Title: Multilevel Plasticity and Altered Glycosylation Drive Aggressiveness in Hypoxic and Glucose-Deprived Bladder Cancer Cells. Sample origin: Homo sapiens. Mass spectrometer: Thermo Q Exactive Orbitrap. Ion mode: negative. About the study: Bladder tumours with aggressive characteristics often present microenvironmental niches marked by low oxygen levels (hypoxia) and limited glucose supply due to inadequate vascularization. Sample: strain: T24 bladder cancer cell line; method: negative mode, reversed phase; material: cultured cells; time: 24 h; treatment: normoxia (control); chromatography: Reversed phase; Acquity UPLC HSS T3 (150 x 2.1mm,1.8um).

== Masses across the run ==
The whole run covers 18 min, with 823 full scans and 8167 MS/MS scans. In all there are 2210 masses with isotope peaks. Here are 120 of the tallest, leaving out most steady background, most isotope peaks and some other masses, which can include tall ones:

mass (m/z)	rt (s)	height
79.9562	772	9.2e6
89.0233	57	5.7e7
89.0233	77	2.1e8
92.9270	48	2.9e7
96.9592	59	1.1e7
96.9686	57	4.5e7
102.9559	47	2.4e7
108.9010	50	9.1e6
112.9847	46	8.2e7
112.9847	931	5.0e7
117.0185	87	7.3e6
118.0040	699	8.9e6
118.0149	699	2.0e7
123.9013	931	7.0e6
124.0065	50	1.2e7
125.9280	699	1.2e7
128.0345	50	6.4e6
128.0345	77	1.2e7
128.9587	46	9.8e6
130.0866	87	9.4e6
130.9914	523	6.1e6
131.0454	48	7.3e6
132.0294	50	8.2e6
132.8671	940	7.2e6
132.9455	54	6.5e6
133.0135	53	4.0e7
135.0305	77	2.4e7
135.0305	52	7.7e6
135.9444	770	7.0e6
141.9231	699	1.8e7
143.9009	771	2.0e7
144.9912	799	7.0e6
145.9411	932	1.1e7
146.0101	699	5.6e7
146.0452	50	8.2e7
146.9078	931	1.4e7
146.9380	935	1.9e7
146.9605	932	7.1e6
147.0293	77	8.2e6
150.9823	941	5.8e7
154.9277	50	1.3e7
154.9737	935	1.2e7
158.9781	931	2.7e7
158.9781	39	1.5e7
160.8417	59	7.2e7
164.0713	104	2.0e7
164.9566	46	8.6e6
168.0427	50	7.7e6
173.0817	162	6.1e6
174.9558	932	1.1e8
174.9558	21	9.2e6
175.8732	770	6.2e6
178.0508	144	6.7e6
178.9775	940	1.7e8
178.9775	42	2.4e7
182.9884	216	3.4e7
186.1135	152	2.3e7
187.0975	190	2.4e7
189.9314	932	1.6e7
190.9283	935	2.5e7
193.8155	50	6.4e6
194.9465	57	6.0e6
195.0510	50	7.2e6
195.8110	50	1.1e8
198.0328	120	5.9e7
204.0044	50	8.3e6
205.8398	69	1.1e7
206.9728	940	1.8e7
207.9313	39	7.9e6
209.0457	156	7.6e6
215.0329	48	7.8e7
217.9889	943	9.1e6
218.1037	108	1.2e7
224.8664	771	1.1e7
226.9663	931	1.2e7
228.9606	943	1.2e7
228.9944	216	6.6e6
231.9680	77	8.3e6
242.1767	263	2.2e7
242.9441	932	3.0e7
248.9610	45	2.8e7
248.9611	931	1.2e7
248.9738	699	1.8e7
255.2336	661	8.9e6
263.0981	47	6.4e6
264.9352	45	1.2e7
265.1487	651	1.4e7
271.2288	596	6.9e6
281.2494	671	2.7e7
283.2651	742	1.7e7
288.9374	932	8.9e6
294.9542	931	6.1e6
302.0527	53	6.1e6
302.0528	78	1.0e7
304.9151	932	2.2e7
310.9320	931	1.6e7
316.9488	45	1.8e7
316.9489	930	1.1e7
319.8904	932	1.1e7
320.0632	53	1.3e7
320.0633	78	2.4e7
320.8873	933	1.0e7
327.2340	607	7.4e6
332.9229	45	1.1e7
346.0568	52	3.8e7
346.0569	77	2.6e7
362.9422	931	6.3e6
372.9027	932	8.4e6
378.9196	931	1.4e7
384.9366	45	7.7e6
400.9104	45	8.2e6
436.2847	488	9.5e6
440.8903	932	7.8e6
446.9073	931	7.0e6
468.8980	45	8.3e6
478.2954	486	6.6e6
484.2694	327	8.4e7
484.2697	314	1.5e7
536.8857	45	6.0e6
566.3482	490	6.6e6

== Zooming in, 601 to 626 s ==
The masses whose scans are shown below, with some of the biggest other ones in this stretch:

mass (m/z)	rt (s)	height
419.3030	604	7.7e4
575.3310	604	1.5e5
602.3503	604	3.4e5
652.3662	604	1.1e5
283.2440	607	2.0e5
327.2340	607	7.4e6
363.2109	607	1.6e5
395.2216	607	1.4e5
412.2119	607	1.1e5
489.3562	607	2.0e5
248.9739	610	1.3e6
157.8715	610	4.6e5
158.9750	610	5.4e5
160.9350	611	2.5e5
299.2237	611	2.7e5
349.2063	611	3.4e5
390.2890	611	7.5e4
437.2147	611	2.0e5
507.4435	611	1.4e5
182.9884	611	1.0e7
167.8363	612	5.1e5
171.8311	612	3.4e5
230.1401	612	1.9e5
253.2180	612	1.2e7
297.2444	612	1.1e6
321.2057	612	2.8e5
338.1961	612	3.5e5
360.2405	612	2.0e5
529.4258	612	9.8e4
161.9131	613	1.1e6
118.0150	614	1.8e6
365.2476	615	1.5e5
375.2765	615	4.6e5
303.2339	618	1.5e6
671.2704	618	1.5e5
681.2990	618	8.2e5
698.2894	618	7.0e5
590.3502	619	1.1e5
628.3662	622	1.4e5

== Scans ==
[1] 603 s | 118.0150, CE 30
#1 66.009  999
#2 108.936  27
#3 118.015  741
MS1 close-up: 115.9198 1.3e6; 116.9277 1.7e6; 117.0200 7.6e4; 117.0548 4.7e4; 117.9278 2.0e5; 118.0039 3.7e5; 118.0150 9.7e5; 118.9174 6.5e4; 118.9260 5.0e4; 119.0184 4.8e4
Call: Composition C3H4NO4-; not identified further. A better scan would help confirm this.

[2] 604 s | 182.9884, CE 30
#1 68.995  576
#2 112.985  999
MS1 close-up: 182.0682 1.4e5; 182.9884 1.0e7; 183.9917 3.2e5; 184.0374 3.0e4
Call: Ion formula probably C3HF6O2-. Confidence 0.76.
Assigned peaks: 68.995 = CF3- loss of C2HF3O2; 112.985 = C2F3O2- loss of CHF3

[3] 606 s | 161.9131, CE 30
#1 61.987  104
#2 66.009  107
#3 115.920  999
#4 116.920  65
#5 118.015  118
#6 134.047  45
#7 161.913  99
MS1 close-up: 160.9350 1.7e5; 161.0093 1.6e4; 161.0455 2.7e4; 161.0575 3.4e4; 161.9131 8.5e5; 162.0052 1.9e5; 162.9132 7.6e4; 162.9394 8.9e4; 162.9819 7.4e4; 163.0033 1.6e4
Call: Reads as inorganic or metal-containing ion. Confidence 0.80.

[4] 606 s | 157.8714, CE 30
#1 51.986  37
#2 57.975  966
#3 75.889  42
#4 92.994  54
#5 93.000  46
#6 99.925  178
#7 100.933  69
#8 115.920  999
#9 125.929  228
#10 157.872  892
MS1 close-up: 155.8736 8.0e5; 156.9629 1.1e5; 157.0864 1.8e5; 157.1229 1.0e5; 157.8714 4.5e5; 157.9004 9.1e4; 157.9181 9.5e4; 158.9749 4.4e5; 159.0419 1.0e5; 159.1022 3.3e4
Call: Reads as inorganic or metal-containing ion. Confidence 0.80. The spectrum may be mixed.

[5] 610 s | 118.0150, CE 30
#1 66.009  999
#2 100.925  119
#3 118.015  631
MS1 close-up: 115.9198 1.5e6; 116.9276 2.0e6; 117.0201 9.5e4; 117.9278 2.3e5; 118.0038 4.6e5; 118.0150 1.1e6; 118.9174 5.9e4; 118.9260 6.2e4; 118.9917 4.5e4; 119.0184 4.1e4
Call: Ion formula probably C3H4NO4-. A better scan would help confirm this. Some main peaks are unassigned, so the spectrum may be mixed.

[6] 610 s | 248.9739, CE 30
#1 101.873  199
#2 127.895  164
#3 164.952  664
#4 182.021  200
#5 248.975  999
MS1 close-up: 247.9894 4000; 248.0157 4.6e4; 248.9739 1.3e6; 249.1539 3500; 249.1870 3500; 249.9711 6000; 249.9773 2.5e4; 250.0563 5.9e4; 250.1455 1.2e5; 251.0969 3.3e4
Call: Reads as inorganic or metal-containing ion. Confidence 0.65.

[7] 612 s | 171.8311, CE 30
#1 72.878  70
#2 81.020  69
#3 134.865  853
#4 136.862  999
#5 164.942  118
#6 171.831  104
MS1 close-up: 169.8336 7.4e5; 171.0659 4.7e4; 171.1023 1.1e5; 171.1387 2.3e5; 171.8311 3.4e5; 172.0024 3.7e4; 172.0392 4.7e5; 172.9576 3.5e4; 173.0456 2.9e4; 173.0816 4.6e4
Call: Reads as inorganic or metal-containing ion. Confidence 0.65. The spectrum may be mixed.

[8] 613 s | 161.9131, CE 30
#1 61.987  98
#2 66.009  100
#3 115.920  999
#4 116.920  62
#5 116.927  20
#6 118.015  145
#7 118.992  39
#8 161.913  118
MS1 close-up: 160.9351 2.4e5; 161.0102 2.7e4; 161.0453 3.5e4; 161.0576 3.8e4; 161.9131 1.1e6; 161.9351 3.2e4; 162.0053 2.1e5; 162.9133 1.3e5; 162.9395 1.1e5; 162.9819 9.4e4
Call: Reads as inorganic or metal-containing ion. Confidence 0.80.

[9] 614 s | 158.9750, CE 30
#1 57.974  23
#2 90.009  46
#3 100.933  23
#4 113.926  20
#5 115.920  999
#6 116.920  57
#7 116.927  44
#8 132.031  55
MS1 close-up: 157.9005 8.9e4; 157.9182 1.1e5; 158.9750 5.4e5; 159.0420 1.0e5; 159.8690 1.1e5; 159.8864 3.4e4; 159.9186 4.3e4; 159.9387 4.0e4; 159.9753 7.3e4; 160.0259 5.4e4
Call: Reads as inorganic or metal-containing ion. Confidence 0.80.

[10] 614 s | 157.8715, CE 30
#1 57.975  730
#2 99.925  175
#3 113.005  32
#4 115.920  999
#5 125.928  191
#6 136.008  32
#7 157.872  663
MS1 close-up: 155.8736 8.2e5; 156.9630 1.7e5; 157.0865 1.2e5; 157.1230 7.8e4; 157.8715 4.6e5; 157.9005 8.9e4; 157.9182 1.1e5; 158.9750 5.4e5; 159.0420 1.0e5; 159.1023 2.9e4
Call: Reads as inorganic or metal-containing ion. Confidence 0.80.

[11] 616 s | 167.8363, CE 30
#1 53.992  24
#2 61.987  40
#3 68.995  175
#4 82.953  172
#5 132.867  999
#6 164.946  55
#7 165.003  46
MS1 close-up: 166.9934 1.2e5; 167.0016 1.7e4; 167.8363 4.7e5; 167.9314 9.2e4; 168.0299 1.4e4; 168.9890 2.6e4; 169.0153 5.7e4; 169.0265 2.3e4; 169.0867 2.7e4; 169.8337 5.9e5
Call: Reads as inorganic or metal-containing ion. Confidence 0.80.

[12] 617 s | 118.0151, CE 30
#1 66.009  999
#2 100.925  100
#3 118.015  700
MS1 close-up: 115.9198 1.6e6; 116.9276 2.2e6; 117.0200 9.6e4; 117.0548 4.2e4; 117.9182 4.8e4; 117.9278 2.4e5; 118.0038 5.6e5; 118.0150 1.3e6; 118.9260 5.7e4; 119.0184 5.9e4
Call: Composition C3H4NO4-; not identified further. A better scan would help confirm this.

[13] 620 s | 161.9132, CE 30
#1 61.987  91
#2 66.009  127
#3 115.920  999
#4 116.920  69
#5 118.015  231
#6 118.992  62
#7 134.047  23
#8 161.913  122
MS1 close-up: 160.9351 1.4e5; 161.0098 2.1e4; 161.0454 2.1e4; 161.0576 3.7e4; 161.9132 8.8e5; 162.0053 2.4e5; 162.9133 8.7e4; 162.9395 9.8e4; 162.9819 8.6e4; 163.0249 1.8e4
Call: Reads as inorganic or metal-containing ion. Confidence 0.80.

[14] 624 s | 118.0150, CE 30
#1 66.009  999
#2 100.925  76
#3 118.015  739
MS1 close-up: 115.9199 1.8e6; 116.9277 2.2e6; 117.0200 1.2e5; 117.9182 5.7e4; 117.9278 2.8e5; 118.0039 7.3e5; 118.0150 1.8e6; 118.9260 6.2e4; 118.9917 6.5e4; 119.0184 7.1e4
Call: Ion formula probably C3H4NO4-. A better scan would help confirm this.

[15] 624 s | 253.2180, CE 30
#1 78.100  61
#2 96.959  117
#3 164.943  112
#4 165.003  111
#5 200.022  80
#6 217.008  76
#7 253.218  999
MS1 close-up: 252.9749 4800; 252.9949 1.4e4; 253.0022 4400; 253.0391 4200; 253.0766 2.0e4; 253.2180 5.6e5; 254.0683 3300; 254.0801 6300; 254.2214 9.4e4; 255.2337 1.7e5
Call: Ion formula probably C16H29O2-.

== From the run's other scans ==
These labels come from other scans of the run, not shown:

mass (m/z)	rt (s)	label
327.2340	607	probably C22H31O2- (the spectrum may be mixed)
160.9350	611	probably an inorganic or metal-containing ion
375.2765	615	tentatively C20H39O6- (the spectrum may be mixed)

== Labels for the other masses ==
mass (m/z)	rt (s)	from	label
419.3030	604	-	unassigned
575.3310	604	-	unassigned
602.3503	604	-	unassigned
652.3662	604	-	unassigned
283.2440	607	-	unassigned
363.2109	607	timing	probably [M+Cl]- of the molecule that gives 327.2340 (C22H32O2)
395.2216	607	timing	probably [M-H+HCOONa]- of the molecule that gives 327.2340 (C22H32O2)
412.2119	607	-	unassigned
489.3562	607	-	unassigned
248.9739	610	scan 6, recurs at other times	probably an inorganic or metal-containing ion (perhaps background, or a peak's tail)
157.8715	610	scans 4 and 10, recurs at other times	probably an inorganic or metal-containing ion (perhaps background, or a peak's tail)
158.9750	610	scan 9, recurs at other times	probably an inorganic or metal-containing ion (perhaps background, or a peak's tail)
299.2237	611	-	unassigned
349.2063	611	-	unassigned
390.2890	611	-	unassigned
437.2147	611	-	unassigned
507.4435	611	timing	probably [2M-H]- of the molecule that gives 253.2180 (tentatively C16H30O2)
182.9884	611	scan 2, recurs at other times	tentatively C3HF6O2- (perhaps background, or a peak's tail)
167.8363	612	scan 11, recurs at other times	probably an inorganic or metal-containing ion (perhaps background, or a peak's tail)
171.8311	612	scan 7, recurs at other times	probably an inorganic or metal-containing ion (perhaps background, or a peak's tail)
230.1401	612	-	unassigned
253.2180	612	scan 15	tentatively C16H29O2-, which with 321.2057, 507.4435 and 529.4258 fits [M-H]- of C16H30O2
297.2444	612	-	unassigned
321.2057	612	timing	probably [M-H+HCOONa]- of the molecule that gives 253.2180 (tentatively C16H30O2)
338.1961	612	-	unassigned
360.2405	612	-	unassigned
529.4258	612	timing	probably [2M+Na-2H]- of the molecule that gives 253.2180 (tentatively C16H30O2)
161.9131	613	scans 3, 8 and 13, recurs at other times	probably an inorganic or metal-containing ion (perhaps background, or a peak's tail)
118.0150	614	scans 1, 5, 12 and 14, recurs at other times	probably C3H4NO4- (perhaps background, or a peak's tail)
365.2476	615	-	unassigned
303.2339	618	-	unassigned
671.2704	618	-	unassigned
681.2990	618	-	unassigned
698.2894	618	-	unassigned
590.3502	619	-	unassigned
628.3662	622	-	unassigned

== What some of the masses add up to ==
- At 607 s, 3 masses probably come from one molecule, C22H32O2: 327.2340 [M-H]-, 363.2109 [M+Cl]- and 395.2216 [M-H+HCOONa]-.
- At 612 s, 4 masses probably come from one molecule, C16H30O2: 253.2180 [M-H]-, 321.2057 [M-H+HCOONa]-, 507.4435 [2M-H]- and 529.4258 [2M+Na-2H]-.